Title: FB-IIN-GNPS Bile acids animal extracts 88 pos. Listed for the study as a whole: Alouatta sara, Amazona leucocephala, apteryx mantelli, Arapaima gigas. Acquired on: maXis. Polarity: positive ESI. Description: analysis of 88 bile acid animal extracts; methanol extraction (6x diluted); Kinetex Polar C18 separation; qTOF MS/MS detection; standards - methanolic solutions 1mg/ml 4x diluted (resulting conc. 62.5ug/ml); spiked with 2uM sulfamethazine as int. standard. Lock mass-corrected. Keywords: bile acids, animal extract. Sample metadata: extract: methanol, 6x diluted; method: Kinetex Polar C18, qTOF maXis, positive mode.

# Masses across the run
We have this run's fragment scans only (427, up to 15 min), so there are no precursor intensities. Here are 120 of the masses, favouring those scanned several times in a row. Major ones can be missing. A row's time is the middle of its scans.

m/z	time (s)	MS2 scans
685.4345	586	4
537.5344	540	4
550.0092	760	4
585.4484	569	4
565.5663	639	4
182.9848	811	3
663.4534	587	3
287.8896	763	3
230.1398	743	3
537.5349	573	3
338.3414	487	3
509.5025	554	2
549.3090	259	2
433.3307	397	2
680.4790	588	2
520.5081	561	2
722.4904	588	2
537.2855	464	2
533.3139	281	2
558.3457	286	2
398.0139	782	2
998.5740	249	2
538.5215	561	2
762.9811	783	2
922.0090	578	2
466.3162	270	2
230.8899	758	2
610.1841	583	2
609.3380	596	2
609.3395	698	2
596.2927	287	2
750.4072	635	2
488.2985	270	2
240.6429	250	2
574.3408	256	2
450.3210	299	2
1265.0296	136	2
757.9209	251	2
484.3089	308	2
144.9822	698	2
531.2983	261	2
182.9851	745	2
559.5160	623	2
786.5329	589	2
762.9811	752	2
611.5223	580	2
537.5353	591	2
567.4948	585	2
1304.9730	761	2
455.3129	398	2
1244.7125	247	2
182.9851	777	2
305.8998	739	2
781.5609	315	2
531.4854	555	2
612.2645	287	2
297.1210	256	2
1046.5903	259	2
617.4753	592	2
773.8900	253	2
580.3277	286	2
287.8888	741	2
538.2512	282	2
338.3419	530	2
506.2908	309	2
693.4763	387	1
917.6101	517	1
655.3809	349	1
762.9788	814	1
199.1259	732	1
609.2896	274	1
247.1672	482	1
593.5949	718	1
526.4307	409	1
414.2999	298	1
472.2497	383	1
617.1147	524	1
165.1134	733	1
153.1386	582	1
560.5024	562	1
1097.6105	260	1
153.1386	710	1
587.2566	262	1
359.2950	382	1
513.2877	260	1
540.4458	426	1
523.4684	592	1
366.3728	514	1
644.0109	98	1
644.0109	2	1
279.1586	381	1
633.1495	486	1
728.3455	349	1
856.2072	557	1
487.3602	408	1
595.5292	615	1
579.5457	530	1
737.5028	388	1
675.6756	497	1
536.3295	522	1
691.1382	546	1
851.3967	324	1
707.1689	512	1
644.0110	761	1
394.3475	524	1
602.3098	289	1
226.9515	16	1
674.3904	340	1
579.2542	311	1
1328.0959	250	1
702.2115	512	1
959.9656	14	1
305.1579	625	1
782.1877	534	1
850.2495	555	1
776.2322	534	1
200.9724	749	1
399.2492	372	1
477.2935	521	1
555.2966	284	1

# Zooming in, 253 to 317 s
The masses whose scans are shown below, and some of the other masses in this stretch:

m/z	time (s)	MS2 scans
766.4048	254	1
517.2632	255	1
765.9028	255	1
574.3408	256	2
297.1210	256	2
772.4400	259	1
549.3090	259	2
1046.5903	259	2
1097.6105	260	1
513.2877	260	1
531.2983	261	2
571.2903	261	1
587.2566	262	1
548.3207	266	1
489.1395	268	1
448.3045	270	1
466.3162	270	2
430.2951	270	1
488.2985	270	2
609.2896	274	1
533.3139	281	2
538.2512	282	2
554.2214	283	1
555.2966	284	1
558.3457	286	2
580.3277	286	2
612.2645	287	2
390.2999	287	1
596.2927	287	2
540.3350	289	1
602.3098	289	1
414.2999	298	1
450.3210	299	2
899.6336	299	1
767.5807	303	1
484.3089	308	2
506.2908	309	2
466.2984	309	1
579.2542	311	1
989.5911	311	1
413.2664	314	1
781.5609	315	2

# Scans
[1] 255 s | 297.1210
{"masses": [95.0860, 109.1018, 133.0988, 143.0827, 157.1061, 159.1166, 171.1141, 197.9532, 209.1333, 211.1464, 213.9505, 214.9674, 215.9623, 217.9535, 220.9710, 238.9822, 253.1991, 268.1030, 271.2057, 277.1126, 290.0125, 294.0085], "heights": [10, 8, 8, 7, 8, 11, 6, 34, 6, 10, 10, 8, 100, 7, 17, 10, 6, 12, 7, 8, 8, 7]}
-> Fragments with one fitting formula: 159.1166 C12H15+, 95.0860 C7H11+.

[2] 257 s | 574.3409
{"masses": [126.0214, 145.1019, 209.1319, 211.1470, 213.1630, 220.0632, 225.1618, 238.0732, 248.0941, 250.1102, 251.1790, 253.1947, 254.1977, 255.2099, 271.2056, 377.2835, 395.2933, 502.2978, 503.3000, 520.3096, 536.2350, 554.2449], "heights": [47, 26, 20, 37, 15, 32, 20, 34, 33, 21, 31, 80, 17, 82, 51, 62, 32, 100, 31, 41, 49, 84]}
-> Ion C29H52NO8S+, likely [M+H]+ of C29H51NO8S; structure open. This scan alone may not settle the call.
Peaks: 126.0214 = C2H8NO3S+ | 145.1019 = C11H13+ | 209.1319 = C16H17+ | 211.1470 = C16H19+ | 213.1630 = C16H21+ | 220.0632 = C8H14NO4S+ | 238.0732 = C8H16NO5S+ | 248.0941 = C10H18NO4S+ | 250.1102 = C10H20NO4S+ | 251.1790 = C19H23+ | 253.1947 = C19H25+ | 255.2099 = C19H27+ | 271.2056 = C19H27O+ | 377.2835 = C27H37O+ | 395.2933 = C27H39O2+ | 502.2978 = C29H44NO4S+ | 520.3096 = C29H46NO5S+ (loss of 3 H2O)
Structure candidates for C29H51NO8S [M+H]+, most likely first: CC(CCC(O)C(C)C1CCC2C3C(O)CC4CC(O)CCC4(C)C3CC(O)C12C)C(=O)NCCS(=O)(=O)O (in silico), p=0.12 | something else, p=0.88

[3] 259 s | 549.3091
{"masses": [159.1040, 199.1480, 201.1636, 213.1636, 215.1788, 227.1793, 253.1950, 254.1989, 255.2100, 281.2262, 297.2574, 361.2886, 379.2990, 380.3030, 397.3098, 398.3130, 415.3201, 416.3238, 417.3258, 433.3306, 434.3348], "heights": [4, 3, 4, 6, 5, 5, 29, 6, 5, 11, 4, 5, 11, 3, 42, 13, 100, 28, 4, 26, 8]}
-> Ion formula C27H49O9S+; adduct and structure open. This scan alone may not settle the call.

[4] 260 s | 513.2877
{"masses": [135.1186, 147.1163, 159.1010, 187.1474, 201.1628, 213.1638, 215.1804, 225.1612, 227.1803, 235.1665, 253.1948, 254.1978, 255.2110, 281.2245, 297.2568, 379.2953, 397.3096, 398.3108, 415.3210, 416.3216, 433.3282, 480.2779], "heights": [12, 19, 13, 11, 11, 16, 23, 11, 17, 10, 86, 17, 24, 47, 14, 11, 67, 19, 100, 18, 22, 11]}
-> Ion formula C27H45O7S+; adduct and structure open. This ion alone may not settle the call.
Peaks: 147.1163 = C11H15+ | 159.1010 = C8H15O3+ | 187.1474 = C14H19+ | 201.1628 = C15H21+ | 213.1638 = C16H21+ | 253.1948 = C19H25+ | 255.2110 = C19H27+ | 297.2568 = C22H33+ | 415.3210 = C27H43O3+ (loss of H2O4S)

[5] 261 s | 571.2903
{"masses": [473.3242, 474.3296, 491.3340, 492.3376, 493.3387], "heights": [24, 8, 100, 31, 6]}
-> Ion C27H48NaO9S+, likely [M+Na]+ of C27H48O9S; structure open. Class: Steroids and steroid derivatives.
Peaks: 473.3242 = C27H46NaO5+ (loss of H2O4S) | 491.3340 = C27H48NaO6+ (loss of SO3)

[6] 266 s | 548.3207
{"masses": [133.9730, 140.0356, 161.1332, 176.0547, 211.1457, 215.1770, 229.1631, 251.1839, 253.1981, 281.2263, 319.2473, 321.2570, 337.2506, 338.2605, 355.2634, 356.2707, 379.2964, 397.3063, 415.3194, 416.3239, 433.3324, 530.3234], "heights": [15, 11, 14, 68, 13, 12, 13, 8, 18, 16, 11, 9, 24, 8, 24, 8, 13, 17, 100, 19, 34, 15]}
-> Best ion formula, uncertain: C30H46NO8+.
Peaks: 161.1332 = C12H17+ | 176.0547 = C6H10NO5+ | 281.2263 = C21H29+ | 319.2473 = C17H35O5+ | 321.2570 = C24H33+ | 355.2634 = C24H35O2+ (loss of C6H11NO6) | 415.3194 = C27H43O3+ (loss of C3H3NO5)

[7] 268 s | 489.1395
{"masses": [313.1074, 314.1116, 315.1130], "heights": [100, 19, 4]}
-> Ion C24H25O11+, likely [M+H]+ of C24H24O11; structure open.
Peaks: 313.1074 = C18H17O5+ (loss of C6H8O6)

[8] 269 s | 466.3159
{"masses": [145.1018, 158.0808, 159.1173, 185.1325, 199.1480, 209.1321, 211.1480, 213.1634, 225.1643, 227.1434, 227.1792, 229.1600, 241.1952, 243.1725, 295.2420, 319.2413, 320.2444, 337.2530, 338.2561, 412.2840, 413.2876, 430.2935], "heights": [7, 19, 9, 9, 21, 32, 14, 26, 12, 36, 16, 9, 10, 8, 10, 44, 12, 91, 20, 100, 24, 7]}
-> Level 3: C26H43NO6 | [M+H]+ | glycocholic acid or isomer | CC12CCC(O)CC1CC(O)C1C2CC(O)C2(C)C(C(C)CCC(=O)NCC(=O)O)CCC12 Could also be glycohyocholic acid (CC(CCC(=O)NCC(=O)O)C1CCC2C3C(O)C(O)C4CC(O)CCC4(C)C3CCC12C).
Peaks: 145.1018 = C11H13+ | 158.0808 = C7H12NO3+ | 159.1173 = C12H15+ | 185.1325 = C14H17+ | 199.1480 = C15H19+ | 209.1321 = C16H17+ | 211.1480 = C16H19+ | 213.1634 = C16H21+ | 225.1643 = C17H21+ | 227.1434 = C16H19O+ | 241.1952 = C18H25+ | 319.2413 = C24H31+ | 337.2530 = C24H33O+ | 412.2840 = C26H38NO3+ (loss of 3 H2O) | 430.2935 = C26H40NO4+ (loss of 2 H2O)

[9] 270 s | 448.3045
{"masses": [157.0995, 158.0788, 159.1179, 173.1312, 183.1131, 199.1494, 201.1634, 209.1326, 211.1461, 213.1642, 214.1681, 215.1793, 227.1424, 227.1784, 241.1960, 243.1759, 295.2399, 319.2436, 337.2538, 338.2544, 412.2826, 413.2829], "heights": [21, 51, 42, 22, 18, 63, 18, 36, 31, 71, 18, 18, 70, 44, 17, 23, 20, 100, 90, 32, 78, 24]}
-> Comes out with scan 8, and the two masses fit one molecule, C26H43NO6, as [M+H]+ there and [M+H-H2O]+ here. So this ion is probably C26H42NO5+.

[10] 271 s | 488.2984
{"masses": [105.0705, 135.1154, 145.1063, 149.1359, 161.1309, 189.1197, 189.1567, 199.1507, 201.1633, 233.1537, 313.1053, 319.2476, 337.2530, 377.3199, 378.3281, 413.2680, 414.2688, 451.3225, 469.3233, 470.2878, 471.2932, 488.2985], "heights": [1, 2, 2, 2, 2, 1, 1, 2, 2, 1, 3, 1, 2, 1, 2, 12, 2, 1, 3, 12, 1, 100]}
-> Elutes with scan 8, and together they fit one molecule, C26H43NO6, as [M+H]+ there and [M+Na]+ here. [M+Na]+ of C26H43NO6; a weak lead is glycocholic acid, CC(CCC(=O)NCC(=O)O)C1CCC2C3C(O)CC4CC(O)CCC4(C)C3CC(O)C12C or something close to it.
Peaks: 105.0705 = C8H9+ | 201.1633 = C15H21+ | 233.1537 = C15H21O2+ | 319.2476 = C17H35O5+ (loss of C9H8NNaO) | 337.2530 = C24H33O+ | 413.2680 = C26H37O4+ | 470.2878 = C26H41NNaO5+ (loss of H2O) | 488.2985 = precursor

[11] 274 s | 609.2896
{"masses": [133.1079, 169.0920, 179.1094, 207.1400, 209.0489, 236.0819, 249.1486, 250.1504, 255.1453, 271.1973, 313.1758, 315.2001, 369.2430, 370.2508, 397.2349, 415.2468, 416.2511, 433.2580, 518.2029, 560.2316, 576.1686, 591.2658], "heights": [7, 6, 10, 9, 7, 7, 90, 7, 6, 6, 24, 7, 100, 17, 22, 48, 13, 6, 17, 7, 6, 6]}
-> Best ion formula, uncertain: C31H45O12+.
Peaks: 249.1486 = C15H21O3+ | 369.2430 = C24H33O3+ | 370.2508 = C24H34O3+• | 415.2468 = C25H35O5+ (loss of C6H10O7) | 433.2580 = C25H37O6+ (loss of C6H8O6)

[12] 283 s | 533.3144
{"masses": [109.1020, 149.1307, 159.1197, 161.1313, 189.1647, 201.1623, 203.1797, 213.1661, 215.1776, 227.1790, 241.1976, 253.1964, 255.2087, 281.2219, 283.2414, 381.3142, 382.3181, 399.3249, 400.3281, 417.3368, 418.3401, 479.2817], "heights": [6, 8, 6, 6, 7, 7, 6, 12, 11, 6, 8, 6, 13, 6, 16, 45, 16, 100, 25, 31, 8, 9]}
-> Ion formula C27H49O8S+; adduct and structure open. This scan alone may not settle the call. Much of the strong signal is not assigned to this ion.

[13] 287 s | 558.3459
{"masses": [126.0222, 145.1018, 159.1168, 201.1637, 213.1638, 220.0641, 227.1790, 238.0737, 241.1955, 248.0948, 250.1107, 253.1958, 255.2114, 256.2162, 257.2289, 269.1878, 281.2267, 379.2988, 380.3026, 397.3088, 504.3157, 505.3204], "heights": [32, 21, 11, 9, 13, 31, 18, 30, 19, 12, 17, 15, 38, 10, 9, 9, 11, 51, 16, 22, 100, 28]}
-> Ion formula C29H52NO7S+; adduct and structure open. Class: Steroids and steroid derivatives.
Peaks: 126.0222 = C2H8NO3S+ | 145.1018 = C11H13+ | 159.1168 = C12H15+ | 201.1637 = C15H21+ | 213.1638 = C16H21+ | 220.0641 = C8H14NO4S+ | 227.1790 = C17H23+ | 238.0737 = C8H16NO5S+ | 241.1955 = C18H25+ | 248.0948 = C10H18NO4S+ | 250.1107 = C10H20NO4S+ | 253.1958 = C19H25+ | 255.2114 = C19H27+ | 257.2289 = C16H33S+ | 281.2267 = C21H29+ | 379.2988 = C27H39O+ | 397.3088 = C27H41O2+

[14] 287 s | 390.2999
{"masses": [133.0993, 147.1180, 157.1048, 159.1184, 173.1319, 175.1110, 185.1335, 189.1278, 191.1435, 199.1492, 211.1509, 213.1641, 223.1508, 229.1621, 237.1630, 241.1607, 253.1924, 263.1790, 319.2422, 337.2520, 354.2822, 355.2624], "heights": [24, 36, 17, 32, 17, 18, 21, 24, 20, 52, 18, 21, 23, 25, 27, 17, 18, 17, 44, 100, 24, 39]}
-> Losses from the precursor: H2O + NH3 to 355.2624. Fragments with one fitting formula: 173.1319 C13H17+.

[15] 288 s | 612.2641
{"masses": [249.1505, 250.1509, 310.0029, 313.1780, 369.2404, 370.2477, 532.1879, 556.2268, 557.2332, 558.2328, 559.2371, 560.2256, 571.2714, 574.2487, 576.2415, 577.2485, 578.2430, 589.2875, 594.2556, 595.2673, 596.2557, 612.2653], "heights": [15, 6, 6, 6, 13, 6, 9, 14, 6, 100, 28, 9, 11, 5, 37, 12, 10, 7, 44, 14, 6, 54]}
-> Losses from the precursor: 2 H2O to 576.2415, 3 H2O to 558.2328.

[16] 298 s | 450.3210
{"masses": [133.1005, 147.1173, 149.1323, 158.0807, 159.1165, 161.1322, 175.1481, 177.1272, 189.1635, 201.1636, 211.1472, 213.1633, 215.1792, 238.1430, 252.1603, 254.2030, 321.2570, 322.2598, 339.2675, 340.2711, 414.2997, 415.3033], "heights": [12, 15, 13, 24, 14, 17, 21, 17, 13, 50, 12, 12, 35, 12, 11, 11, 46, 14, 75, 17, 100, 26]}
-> Ion formula C26H44NO5+; adduct and structure open. May be an in-source fragment.
Peaks: 133.1005 = C10H13+ | 147.1173 = C11H15+ | 149.1323 = C11H17+ | 158.0807 = C7H12NO3+ | 159.1165 = C12H15+ | 161.1322 = C12H17+ | 175.1481 = C13H19+ | 177.1272 = C12H17O+ | 189.1635 = C14H21+ | 201.1636 = C15H21+ | 211.1472 = C16H19+ | 213.1633 = C16H21+ | 215.1792 = C16H23+ | 238.1430 = C13H20NO3+ | 254.2030 = C19H26+• | 321.2570 = C24H33+ | 339.2675 = C24H35O+ | 414.2997 = C26H40NO3+ (loss of 2 H2O)

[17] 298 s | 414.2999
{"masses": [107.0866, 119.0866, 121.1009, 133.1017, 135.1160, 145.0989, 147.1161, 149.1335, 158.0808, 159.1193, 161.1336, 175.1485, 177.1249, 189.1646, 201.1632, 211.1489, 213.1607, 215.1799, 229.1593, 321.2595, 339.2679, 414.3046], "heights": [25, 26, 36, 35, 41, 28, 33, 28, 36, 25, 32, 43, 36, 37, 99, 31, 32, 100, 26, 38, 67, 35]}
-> Ion formula C26H40NO3+; adduct and structure open. May be an in-source fragment.
Peaks: 121.1009 = C9H13+ | 133.1017 = C10H13+ | 135.1160 = C10H15+ | 147.1161 = C11H15+ | 158.0808 = C7H12NO3+ | 175.1485 = C13H19+ | 201.1632 = C15H21+ | 211.1489 = C16H19+ | 215.1799 = C16H23+ (loss of C10H17NO3) | 229.1593 = C16H21O+ (loss of C10H19NO2) | 339.2679 = C24H35O+ (loss of C2H5NO2) | 414.3046 = precursor

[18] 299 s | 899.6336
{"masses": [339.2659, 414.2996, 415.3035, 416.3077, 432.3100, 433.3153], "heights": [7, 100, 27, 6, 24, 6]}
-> Ion formula C52H87N2O10+; adduct and structure open.
Peaks: 414.2996 = C26H40NO3+ | 432.3100 = C26H42NO4+

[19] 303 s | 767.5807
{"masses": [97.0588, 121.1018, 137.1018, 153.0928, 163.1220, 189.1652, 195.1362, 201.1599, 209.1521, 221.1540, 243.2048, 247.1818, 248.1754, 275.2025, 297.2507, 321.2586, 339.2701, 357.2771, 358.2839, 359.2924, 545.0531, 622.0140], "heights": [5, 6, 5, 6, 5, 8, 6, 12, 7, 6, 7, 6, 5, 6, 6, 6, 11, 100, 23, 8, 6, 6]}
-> Ion C48H79O7+, likely [M+H]+ of C48H78O7; structure open.
Peaks: 121.1018 = C9H13+ | 221.1540 = C14H21O2+ | 357.2771 = C24H37O2+
Structure candidates for C48H78O7 [M+H]+, most likely first: CC(CCC(=O)OC1CCC2(C)C(C1)CC(O)C1C2CCC2(C)C(C(C)CCC(=O)O)CCC12)C1CCC2C3C(O)CC4CC(O)CCC4(C)C3CCC12C, p=0.12 | something else, p=0.88

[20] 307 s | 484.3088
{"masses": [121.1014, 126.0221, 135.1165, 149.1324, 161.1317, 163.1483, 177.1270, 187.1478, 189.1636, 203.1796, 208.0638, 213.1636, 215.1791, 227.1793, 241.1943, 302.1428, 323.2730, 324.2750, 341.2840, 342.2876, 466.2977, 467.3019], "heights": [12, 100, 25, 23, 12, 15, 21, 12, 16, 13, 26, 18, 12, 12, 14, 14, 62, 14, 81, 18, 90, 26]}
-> [M+H]+, C26H45NO5S, CC(CCC(=O)NCCS(=O)(=O)O)C1CCC2C3CCC4CC(O)CCC4(C)C3CCC12C, Taurolithocholic acid [level 2].
Peaks: 121.1014 = C9H13+ | 126.0221 = C2H8NO3S+ | 135.1165 = C10H15+ | 149.1324 = C11H17+ | 161.1317 = C12H17+ | 163.1483 = C12H19+ | 177.1270 = C12H17O+ | 187.1478 = C14H19+ | 189.1636 = C14H21+ | 203.1796 = C15H23+ | 208.0638 = C7H14NO4S+ (*C(C)CCC(=O)NCCS(=O)(=O)O) | 213.1636 = C16H21+ | 215.1791 = C16H23+ | 227.1793 = C17H23+ | 241.1943 = C18H25+ | 302.1428 = C14H24NO4S+ (loss of C12H22O) | 323.2730 = C24H35+ | 341.2840 = C24H37O+ | 466.2977 = C26H44NO4S+ (loss of H2O)

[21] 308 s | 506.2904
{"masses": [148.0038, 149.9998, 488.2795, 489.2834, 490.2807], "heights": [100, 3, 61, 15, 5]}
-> Elutes with scan 20, and together they fit one molecule, C26H45NO5S, as [M+H]+ there and [M+Na]+ here. The ion is then C26H45NNaO5S+.
Peaks: 488.2795 = C26H43NNaO4S+ (loss of H2O)

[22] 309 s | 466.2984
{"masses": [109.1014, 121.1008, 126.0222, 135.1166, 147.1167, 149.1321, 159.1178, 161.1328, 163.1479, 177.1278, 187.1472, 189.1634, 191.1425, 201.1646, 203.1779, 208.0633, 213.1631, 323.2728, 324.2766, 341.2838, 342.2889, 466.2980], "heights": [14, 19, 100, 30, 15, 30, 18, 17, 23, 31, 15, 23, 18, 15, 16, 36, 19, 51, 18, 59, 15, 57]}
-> Comes out with scan 20, and the two masses fit one molecule, C26H45NO5S, as [M+H]+ there and [M+H-H2O]+ here. So this ion is probably C26H44NO4S+.
Peaks: 109.1014 = C8H13+ | 121.1008 = C9H13+ | 126.0222 = C2H8NO3S+ | 135.1166 = C10H15+ | 147.1167 = C11H15+ | 149.1321 = C11H17+ | 161.1328 = C12H17+ | 163.1479 = C12H19+ | 177.1278 = C12H17O+ | 187.1472 = C14H19+ | 189.1634 = C14H21+ | 191.1425 = C13H19O+ | 208.0633 = C7H14NO4S+ | 213.1631 = C16H21+ | 323.2728 = C24H35+ | 341.2838 = C24H37O+ (loss of C2H7NO3S) | 466.2980 = precursor

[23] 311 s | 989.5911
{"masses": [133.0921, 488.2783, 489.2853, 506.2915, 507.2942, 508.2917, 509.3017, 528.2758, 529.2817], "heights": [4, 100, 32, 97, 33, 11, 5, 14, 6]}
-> Comes out with scan 20, and together they fit one molecule, C26H45NO5S, as [M+H]+ there and [2M+Na]+ here. That would make the ion C52H90N2NaO10S2+.

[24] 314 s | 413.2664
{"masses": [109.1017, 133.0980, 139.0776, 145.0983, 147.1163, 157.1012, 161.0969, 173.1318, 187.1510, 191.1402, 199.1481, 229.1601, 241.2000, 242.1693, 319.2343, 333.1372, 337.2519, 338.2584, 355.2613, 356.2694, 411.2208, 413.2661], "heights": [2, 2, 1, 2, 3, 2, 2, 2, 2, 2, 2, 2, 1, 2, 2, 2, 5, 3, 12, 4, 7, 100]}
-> Ion C24H38NaO4+, likely [M+Na]+ of C24H38O4; structure open.
Peaks: 109.1017 = C8H13+ | 147.1163 = C11H15+ | 157.1012 = C12H13+ | 161.0969 = C11H13O+ | 173.1318 = C13H17+ | 191.1402 = C11H20NaO+ | 199.1481 = C15H19+ | 337.2519 = C24H33O+ | 338.2584 = C22H35NaO+• | 355.2613 = C22H36NaO2+ (loss of C2H2O2) | 413.2661 = precursor
Structure candidates for C24H38O4 [M+Na]+, most likely first: 3a,7k-chenodeoxy-cholic-acid, CC(CCC(=O)O)C1CCC2C3C(=O)CC4CC(O)CCC4(C)C3CCC12C, p=0.28 | 12alpha-hydroxy-3-oxo-5beta-cholan-24-oate, CC(CCC(=O)O)C1CCC2C3CCC4CC(=O)CCC4(C)C3CC(O)C12C, p=0.11 | 12-Ketolithocholic acid, CC(CCC(=O)O)C1CCC2C3CCC4CC(O)CCC4(C)C3CC(=O)C12C, p=0.09 | CC(CCC(=O)O)C1CCC2C3CC(=O)C4CC(O)CCC4(C)C3CCC12C, p=0.05 | something else, p=0.47

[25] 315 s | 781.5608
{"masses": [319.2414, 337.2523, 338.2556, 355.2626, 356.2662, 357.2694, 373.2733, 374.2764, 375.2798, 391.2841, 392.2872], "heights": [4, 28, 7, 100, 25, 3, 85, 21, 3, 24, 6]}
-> Comes out with scan 24, and the two masses fit one molecule, C24H38O4, as [M+Na]+ there and [2M+H]+ here. So this ion is probably C48H77O8+.
Peaks: 337.2523 = C24H33O+ | 355.2626 = C24H35O2+ | 373.2733 = C24H37O3+ | 391.2841 = C24H39O4+

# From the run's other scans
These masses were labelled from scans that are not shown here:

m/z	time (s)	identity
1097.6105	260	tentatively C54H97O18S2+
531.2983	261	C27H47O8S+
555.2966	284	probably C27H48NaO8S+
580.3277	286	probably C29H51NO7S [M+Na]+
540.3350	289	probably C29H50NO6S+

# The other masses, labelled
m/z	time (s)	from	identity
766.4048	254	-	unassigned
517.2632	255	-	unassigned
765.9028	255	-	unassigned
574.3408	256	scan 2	probably C29H51NO8S [M+H]+
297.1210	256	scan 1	unassigned
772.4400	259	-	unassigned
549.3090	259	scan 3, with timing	probably [M+H]+ of the molecule that gives 571.2903 (C27H48O9S)
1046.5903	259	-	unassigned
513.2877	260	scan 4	probably C27H45O7S+
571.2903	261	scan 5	probably C27H48O9S [M+Na]+
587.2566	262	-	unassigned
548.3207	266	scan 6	tentatively C30H46NO8+
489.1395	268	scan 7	probably C24H24O11 [M+H]+
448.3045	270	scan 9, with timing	probably [M+H-H2O]+ of the molecule that gives 466.3162 (tentatively glycocholic acid or an isomer)
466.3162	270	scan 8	tentatively glycocholic acid or an isomer, C26H43NO6 [M+H]+
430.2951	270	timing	probably [M+H-2H2O]+ of the molecule that gives 466.3162 (tentatively glycocholic acid or an isomer)
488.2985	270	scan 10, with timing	probably [M+Na]+ of the molecule that gives 466.3162 (tentatively glycocholic acid or an isomer)
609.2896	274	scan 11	tentatively C31H45O12+
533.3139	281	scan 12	probably C27H49O8S+ (the spectrum may be mixed)
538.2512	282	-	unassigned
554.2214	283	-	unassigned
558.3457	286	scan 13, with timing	probably [M+H]+ of the molecule that gives 580.3277 (C29H51NO7S)
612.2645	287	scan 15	unassigned
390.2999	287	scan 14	unassigned
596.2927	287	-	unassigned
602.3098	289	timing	probably [M+2Na-H]+ of the molecule that gives 580.3277 (C29H51NO7S)
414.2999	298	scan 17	C26H40NO3+
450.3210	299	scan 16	C26H44NO5+
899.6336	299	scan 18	C52H87N2O10+
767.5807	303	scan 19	probably C48H78O7 [M+H]+
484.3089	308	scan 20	putatively Taurolithocholic acid, C26H45NO5S [M+H]+
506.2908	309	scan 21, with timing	probably [M+Na]+ of the molecule that gives 484.3089 (putatively Taurolithocholic acid)
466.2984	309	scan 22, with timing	probably [M+H-H2O]+ of the molecule that gives 484.3089 (putatively Taurolithocholic acid)
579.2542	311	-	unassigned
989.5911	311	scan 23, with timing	probably [2M+Na]+ of the molecule that gives 484.3089 (putatively Taurolithocholic acid)
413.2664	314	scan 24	probably C24H38O4 [M+Na]+
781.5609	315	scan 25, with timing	probably [2M+H]+ of the molecule that gives 413.2664 (C24H38O4)

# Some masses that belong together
- At 261 s, 2 masses probably come from one molecule, C27H48O9S: 571.2903 [M+Na]+ and 549.3090 [M+H]+.
- At 270 s, 4 masses probably come from one molecule, tentatively glycocholic acid or an isomer (C26H43NO6): 466.3162 [M+H]+, 488.2985 [M+Na]+, 448.3045 [M+H-H2O]+ and 430.2951 [M+H-2H2O]+.
- At 286 s, 3 masses probably come from one molecule, C29H51NO7S: 580.3277 [M+Na]+, 558.3457 [M+H]+ and 602.3098 [M+2Na-H]+.
- At 308 s, 4 masses probably come from one molecule, putatively Taurolithocholic acid (C26H45NO5S): 484.3089 [M+H]+, 506.2908 [M+Na]+, 466.2984 [M+H-H2O]+ and 989.5911 [2M+Na]+.
- At 314 s, 2 masses probably come from one molecule, C24H38O4: 413.2664 [M+Na]+ and 781.5609 [2M+H]+.